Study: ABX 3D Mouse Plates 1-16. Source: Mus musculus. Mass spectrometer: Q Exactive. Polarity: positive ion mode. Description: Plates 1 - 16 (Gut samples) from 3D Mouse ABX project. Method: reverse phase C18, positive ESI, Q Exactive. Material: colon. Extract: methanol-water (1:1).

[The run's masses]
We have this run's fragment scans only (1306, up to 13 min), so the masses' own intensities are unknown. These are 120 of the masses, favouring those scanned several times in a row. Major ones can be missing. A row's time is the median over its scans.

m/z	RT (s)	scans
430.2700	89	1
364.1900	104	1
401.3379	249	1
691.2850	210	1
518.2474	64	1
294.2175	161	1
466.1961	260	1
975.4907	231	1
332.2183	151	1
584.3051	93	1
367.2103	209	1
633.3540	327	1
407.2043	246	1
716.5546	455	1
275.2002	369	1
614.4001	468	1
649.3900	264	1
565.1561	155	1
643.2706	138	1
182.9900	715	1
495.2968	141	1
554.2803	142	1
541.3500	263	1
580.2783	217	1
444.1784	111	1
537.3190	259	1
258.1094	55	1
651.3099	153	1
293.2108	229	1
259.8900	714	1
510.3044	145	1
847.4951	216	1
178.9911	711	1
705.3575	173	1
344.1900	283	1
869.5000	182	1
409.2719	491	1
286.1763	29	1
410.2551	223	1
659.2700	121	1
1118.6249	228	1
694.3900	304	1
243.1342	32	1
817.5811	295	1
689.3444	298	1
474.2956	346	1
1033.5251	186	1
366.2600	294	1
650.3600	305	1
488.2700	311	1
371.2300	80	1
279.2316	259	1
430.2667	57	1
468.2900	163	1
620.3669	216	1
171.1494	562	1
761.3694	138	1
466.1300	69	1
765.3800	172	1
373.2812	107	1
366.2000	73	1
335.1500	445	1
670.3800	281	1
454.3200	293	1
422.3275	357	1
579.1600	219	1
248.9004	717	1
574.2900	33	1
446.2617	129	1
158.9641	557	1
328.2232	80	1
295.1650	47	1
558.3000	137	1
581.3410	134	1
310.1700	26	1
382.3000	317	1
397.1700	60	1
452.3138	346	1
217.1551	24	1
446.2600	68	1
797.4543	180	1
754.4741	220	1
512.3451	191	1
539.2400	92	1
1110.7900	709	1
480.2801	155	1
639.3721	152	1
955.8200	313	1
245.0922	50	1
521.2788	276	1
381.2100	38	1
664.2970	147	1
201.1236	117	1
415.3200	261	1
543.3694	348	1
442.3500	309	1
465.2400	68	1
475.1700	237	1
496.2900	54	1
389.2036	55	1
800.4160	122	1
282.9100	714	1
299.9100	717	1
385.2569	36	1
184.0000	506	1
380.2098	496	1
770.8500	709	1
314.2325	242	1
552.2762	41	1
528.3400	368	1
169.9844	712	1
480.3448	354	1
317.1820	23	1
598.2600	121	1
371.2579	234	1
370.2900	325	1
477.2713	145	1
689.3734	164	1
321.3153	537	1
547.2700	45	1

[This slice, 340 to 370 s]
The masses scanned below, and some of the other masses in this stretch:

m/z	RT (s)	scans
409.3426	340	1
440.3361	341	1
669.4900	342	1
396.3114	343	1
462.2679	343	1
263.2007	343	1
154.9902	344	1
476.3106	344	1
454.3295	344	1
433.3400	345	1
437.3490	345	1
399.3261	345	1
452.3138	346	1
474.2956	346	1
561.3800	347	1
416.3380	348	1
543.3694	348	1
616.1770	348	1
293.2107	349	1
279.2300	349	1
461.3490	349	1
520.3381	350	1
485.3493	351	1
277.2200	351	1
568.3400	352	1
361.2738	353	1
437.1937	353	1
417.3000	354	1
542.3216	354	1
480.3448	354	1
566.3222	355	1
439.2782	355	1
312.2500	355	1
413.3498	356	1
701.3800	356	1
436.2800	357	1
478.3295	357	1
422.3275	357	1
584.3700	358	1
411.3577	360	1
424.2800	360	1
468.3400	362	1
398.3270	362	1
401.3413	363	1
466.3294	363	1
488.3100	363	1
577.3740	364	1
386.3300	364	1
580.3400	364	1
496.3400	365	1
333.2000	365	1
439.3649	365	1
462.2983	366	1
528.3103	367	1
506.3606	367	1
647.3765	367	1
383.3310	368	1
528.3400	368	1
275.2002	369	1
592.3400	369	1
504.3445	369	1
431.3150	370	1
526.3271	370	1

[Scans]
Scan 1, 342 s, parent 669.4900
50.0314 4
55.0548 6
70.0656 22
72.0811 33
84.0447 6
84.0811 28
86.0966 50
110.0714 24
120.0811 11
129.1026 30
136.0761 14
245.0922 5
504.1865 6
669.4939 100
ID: By mass alone: 110.0714 C5H8N3+, 86.0966 C5H12N+, 84.0811 C5H10N+, 72.0811 C4H10N+, 70.0656 C4H8N+. Often a marker: 110.0714 (histidine immonium), 86.0966 (leucine or isoleucine immonium), 84.0811 (lysine or pipecolate immonium); isomers are possible.

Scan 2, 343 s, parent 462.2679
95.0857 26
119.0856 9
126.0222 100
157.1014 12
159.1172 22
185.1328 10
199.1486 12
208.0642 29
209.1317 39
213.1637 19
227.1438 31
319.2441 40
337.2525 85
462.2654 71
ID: Ion formula probably C26H40NO4S+.

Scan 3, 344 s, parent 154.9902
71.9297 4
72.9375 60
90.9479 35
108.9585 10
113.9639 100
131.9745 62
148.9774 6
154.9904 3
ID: Reads as inorganic or metal-containing ion.

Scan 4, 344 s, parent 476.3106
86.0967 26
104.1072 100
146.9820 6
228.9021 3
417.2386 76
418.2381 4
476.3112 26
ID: Probably LPC O-14:0, C22H48NO6P, as [M+Na]+.

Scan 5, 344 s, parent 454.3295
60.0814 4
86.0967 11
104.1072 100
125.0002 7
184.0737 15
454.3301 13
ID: Comes out with scan 4, and together they fit one molecule, C22H48NO6P, as [M+Na]+ there and [M+H]+ here. Probably LPC O-14:0, C22H48NO6P, as [M+H]+.

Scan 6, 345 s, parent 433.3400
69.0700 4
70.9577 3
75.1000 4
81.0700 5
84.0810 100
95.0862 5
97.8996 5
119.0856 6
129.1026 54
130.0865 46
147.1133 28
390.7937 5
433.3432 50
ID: Probably FA 20:4 amide of lysine, C26H44N2O3, as [M+H]+.

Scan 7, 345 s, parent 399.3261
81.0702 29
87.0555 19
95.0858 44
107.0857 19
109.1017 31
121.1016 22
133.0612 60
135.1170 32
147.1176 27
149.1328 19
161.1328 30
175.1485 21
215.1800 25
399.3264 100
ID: C27H43O2+; most likely C27H46O4 as [M+H-2H2O]+. No structure assigned.
Possible structures (probability): 3beta,7beta-Dihydroxy-5beta-cholestan-26-oic acid, CC(CCCC(C)C1CCC2C3C(O)CC4CC(O)CCC4(C)C3CCC12C)C(=O)O as [M+H-2H2O]+ 0.10; 3-hydroxy-5-cholestenoic acid, CC(CCCC(C)C1CCC2C3CC=C4CC(O)CCC4(C)C3CCC12C)C(=O)O as [M+H-H2O]+ 0.10; not listed 0.80

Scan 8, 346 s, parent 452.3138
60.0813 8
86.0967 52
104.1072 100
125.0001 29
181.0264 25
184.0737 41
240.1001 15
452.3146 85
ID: C22H47NO6P+; most likely C22H46NO6P as [M+H]+. No structure assigned.

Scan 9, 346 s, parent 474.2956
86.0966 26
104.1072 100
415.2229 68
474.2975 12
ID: Elutes with scan 8, and the two masses fit one molecule, C22H46NO6P, as [M+H]+ there and [M+Na]+ here. Tentatively the lipid LPC O-14:1 (C22H46NO6P, [M+Na]+).

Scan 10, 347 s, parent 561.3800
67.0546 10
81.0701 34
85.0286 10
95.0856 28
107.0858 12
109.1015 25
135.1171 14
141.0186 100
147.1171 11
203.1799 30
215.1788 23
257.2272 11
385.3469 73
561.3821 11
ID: Fragment formulas: 385.3469 C27H45O+, 203.1799 C15H23+, 141.0186 C6H5O4+, 81.0701 C6H9+. Ion formula probably C33H53O7+.

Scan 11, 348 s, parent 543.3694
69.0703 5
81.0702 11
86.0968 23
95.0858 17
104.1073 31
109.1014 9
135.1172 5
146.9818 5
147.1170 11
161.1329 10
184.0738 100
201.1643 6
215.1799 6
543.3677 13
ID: By mass alone: 147.1170 C11H15+, 104.1073 C5H14NO+, 95.0858 C7H11+, 86.0968 C5H12N+, 81.0702 C6H9+. Often a marker: 104.1073 (choline); isomers are possible.

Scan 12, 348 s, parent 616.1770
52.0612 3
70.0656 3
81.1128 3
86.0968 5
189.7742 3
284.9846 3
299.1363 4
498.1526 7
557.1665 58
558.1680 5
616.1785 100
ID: By mass alone: 86.0968 C5H12N+, 70.0656 C4H8N+.

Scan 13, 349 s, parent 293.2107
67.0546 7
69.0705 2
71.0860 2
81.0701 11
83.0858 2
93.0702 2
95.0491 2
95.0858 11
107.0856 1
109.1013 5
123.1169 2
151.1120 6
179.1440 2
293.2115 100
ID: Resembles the [M+H-H2O]+ spectrum of FA 18:2;O (m/z 279.2319); the precursor differs by +O -H2. Ion formula C18H29O3+. The formula is firmer than the structure.

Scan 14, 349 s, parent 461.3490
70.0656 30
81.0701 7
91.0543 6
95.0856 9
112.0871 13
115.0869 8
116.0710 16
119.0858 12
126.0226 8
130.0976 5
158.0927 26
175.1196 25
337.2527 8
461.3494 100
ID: Probably FA 20:4 amide of arginine, C26H44N4O3, as [M+H]+.

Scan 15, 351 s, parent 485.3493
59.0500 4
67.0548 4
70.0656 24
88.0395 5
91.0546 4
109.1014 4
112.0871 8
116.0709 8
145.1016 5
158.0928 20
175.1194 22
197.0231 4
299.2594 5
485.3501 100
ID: C28H45N4O3+; most likely C28H44N4O3 as [M+H]+. No structure assigned.

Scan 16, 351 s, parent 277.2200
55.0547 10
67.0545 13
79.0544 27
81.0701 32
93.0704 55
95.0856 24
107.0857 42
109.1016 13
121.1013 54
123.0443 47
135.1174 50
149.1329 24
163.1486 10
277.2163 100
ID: Tentative formulas, best first: C15H33O2S+ 0.17. By mass alone: 67.0545 C5H7+, 55.0547 C4H7+.

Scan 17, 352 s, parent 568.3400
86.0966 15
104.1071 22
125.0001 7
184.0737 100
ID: Tentatively the lipid LPC 22:6 (C30H50NO7P, [M+H]+).

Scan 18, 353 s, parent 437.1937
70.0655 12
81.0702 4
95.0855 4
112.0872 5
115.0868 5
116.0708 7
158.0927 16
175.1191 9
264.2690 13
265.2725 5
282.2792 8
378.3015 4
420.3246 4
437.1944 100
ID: By mass alone: 158.0927 C6H12N3O2+, 116.0708 C5H10NO2+, 115.0868 C5H11N2O+, 112.0872 C5H10N3+, 70.0655 C4H8N+. Often a marker: 70.0655 (proline immonium); isomers are possible.

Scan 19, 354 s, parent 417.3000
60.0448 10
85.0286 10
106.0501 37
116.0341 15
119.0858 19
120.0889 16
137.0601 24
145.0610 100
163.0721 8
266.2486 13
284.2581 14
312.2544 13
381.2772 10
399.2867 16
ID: By mass alone: 145.0610 C5H9N2O3+, 119.0858 C9H11+, 116.0341 C4H6NO3+, 106.0501 C3H8NO3+, 60.0448 C2H6NO+.

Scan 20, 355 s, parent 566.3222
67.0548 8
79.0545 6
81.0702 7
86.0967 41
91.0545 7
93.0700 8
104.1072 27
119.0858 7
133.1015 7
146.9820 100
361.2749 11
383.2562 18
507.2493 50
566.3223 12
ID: Fragments: 507.2493 C25H41NaO7P+, 361.2749 C23H37O3+, 146.9820 C2H5NaO4P+, 104.1072 C5H14NO+, 93.0700 C7H9+, 86.0967 C5H12N+. C28H50NNaO7P+; most likely C28H50NO7P as [M+Na]+. No structure assigned.

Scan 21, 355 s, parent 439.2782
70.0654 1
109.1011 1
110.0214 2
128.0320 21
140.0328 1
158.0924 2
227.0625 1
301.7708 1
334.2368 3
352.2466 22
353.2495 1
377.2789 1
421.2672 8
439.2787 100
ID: C21H40N2NaO6+; most likely C21H40N2O6 as [M+Na]+. No structure assigned.
Possible structures for C21H40N2O6 [M+Na]+ (probability): CCCCCCCCCCCCCC(O)CC(=O)NCC(=O)NC(CO)C(=O)O (in silico) 0.07; CC(C)CCCCCCCCCCC(O)CC(=O)NCC(=O)NC(CO)C(=O)O (in silico) 0.05; not listed 0.88

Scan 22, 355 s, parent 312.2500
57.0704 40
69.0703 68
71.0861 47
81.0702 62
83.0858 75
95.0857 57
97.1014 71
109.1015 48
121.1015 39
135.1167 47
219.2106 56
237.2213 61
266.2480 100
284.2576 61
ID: By mass alone: 97.1014 C7H13+, 95.0857 C7H11+, 83.0858 C6H11+, 81.0702 C6H9+, 69.0703 C5H9+.

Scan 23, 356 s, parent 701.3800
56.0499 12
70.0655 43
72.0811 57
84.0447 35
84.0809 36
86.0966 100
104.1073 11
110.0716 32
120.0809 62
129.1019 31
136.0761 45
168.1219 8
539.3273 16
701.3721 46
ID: Losses from the precursor: C6H10O5 to 539.3273. By mass alone: 136.0761 C8H10NO+, 86.0966 C5H12N+, 84.0809 C5H10N+, 72.0811 C4H10N+, 70.0655 C4H8N+. Often a marker: 136.0761 (tyrosine immonium), 86.0966 (leucine or isoleucine immonium), 84.0809 (lysine or pipecolate immonium); isomers are possible.

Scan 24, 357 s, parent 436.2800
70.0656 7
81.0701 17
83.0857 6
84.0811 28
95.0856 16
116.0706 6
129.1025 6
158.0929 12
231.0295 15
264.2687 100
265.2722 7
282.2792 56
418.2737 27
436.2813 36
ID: Tentatively the lipid LPE O-16:2 (C21H42NO6P, [M+H]+).

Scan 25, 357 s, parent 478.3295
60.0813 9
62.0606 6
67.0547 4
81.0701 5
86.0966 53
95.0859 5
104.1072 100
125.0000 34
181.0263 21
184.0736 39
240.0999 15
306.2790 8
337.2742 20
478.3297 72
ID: Fragment formulas: 184.0736 C5H15NO4P+, 125.0000 C2H6O4P+, 104.1072 C5H14NO+, 86.0966 C5H12N+. Tentatively the lipid LPC O-16:2 (C24H48NO6P, [M+H]+).

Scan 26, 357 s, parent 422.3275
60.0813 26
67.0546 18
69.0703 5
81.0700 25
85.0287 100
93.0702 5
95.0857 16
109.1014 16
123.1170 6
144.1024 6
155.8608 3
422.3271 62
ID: Peaks explained: 85.0287 C4H5O2+, 60.0813 C3H10N+. Ion formula C25H44NO4+; adduct and structure open. Likely class: Fatty Acyls.

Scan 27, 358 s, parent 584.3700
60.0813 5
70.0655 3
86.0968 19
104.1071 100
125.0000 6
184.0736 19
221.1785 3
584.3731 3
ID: Ion formula probably C31H55NO7P+.

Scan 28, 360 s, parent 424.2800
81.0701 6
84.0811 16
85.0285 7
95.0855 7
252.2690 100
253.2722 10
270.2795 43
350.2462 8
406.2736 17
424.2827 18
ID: C20H43NO6P+; most likely C20H42NO6P as [M+H]+. No structure assigned.

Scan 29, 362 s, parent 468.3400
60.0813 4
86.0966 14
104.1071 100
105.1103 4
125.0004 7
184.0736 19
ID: By mass alone: 104.1071 C5H14NO+, 86.0966 C5H12N+. Often a marker: 104.1071 (choline); isomers are possible.

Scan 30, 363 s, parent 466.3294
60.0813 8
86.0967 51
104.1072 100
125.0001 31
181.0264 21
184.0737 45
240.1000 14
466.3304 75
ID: Lipid LPC O-15:1 (C23H48NO6P, [M+H]+); chains and positions are not fixed.

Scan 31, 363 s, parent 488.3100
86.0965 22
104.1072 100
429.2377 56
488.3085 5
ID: Appears at about the same time as scan 30, and together they fit one molecule, C23H48NO6P, as [M+H]+ there and [M+Na]+ here. So this ion is probably C23H48NNaO6P+.

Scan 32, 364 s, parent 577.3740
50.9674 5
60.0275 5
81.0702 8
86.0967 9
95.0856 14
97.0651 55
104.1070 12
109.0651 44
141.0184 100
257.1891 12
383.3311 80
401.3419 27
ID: C33H53O8+; most likely C33H52O8 as [M+H]+. No structure assigned. Likely class: Steroids and steroid derivatives.
Possible structures for C33H52O8 [M+H]+ (probability): CC(C)CCCC(C)C1C(OC2OC(C(=O)O)C(O)C(O)C2O)CC2C3CCC4=CC(=O)CCC4(C)C3CCC21C (in silico) 0.05; CC(CCCC(C)C1CCC2C3CCC4=CC(=O)CCC4(C)C3CCC12C)COC1OC(C(=O)O)C(O)C(O)C1O (in silico) 0.03; CC(C)CCC(OC1OC(C(=O)O)C(O)C(O)C1O)C(C)C1CCC2C3CCC4=CC(=O)CCC4(C)C3CCC12C (in silico) 0.03; not listed 0.89

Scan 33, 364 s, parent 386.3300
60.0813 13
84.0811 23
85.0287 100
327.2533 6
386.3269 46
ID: By mass alone: 85.0287 C4H5O2+, 84.0811 C5H10N+, 60.0813 C3H10N+. Often a marker: 85.0287 (the acylcarnitine marker), 84.0811 (lysine or pipecolate immonium); isomers are possible.

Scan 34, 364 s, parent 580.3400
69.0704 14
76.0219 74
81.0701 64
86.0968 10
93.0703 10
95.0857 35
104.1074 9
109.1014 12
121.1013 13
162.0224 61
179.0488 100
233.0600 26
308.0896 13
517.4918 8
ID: Peaks explained: 162.0224 C5H8NO3S+, 81.0701 C6H9+, 76.0219 C2H6NS+. [M+H]+ of C30H49N3O6S; a weak lead is CC(C)=CCCC(C)=CCCC(C)=CCCC(C)=CCSCC(NC(=O)CCC(N)C(=O)O)C(=O)NCC(=O)O or something close to it.

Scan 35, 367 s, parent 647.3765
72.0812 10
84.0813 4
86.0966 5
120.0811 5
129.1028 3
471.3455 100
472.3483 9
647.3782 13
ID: Losses from the precursor: C6H8O6 to 471.3455. By mass alone: 72.0812 C4H10N+.

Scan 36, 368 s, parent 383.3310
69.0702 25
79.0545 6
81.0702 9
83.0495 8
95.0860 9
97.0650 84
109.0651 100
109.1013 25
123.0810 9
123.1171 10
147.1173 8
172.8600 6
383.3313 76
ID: Ion formula C27H43O+; adduct and structure open.

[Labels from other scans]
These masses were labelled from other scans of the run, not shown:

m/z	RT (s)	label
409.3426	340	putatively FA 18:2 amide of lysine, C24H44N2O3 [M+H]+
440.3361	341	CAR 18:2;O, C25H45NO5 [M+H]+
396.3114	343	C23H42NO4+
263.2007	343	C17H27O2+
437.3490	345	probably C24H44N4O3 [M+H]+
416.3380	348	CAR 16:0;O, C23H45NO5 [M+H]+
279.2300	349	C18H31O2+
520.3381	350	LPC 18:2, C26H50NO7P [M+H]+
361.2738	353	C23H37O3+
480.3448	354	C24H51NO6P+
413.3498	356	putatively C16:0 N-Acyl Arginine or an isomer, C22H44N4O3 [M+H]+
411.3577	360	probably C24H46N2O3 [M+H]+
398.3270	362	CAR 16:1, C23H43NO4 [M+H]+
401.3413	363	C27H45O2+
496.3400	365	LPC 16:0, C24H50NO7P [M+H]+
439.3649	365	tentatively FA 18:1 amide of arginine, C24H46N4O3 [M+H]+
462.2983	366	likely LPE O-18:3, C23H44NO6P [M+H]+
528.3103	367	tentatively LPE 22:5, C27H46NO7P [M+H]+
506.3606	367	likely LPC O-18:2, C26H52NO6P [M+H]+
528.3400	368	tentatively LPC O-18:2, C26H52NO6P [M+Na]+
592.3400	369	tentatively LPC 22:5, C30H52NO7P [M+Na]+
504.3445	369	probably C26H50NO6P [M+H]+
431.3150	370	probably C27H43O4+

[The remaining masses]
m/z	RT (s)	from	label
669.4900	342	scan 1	unassigned
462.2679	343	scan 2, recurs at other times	tentatively C26H40NO4S+ (perhaps background, or a peak's tail)
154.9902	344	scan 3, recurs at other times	probably an inorganic or metal-containing ion (perhaps background, or a peak's tail)
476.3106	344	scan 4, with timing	probably [M+Na]+ of the molecule that gives 454.3295 (likely LPC O-14:0)
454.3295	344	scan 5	likely LPC O-14:0, C22H48NO6P [M+H]+
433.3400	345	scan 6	likely FA 20:4 amide of lysine, C26H44N2O3 [M+H]+
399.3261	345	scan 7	probably C27H46O4 [M+H-2H2O]+
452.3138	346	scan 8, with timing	probably [M+H]+ of the molecule that gives 474.2956 (tentatively LPC O-14:1)
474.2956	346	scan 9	tentatively LPC O-14:1, C22H46NO6P [M+Na]+
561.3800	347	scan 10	tentatively C33H53O7+
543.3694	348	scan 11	unassigned
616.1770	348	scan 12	unassigned
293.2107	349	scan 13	C18H29O3+
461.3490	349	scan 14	likely FA 20:4 amide of arginine, C26H44N4O3 [M+H]+
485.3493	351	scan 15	probably C28H44N4O3 [M+H]+
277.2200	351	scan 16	unassigned
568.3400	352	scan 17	tentatively LPC 22:6, C30H50NO7P [M+H]+
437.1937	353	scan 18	unassigned
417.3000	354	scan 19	unassigned
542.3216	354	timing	probably [M+Na]+ of the molecule that gives 520.3381 (LPC 18:2)
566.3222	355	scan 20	probably C28H50NO7P [M+Na]+
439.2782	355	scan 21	probably C21H40N2O6 [M+Na]+
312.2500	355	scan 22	unassigned
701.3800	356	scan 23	unassigned
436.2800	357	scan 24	tentatively LPE O-16:2, C21H42NO6P [M+H]+
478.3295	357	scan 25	tentatively LPC O-16:2, C24H48NO6P [M+H]+
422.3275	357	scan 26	C25H44NO4+
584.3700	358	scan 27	tentatively C31H55NO7P+
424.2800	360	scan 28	probably C20H42NO6P [M+H]+
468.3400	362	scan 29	unassigned
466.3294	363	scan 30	LPC O-15:1, C23H48NO6P [M+H]+
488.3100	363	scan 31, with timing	probably [M+Na]+ of the molecule that gives 466.3294 (LPC O-15:1)
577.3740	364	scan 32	probably C33H52O8 [M+H]+
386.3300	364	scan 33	unassigned
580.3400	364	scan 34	tentatively CC(C)=CCCC(C)=CCCC(C)=CCCC(C)=CCSCC(NC(=O)CCC(N)C(=O)O)C(=O)NCC(=O)O or an isomer, C30H49N3O6S [M+H]+
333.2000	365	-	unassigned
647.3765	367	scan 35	unassigned
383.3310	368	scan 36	C27H43O+
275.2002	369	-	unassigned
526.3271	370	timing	probably [M+Na]+ of the molecule that gives 504.3445 (C26H50NO6P)

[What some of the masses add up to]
- At 344 s, 2 masses probably come from one molecule, likely LPC O-14:0 (C22H48NO6P): 454.3295 [M+H]+ and 476.3106 [M+Na]+.
- At 346 s, 2 masses probably come from one molecule, tentatively LPC O-14:1 (C22H46NO6P): 474.2956 [M+Na]+ and 452.3138 [M+H]+.
- At 350 s, 2 masses probably come from one molecule, LPC 18:2 (C26H50NO7P): 520.3381 [M+H]+ and 542.3216 [M+Na]+.
- At 363 s, 2 masses probably come from one molecule, LPC O-15:1 (C23H48NO6P): 466.3294 [M+H]+ and 488.3100 [M+Na]+.
- At 369 s, 2 masses probably come from one molecule, C26H50NO6P: 504.3445 [M+H]+ and 526.3271 [M+Na]+.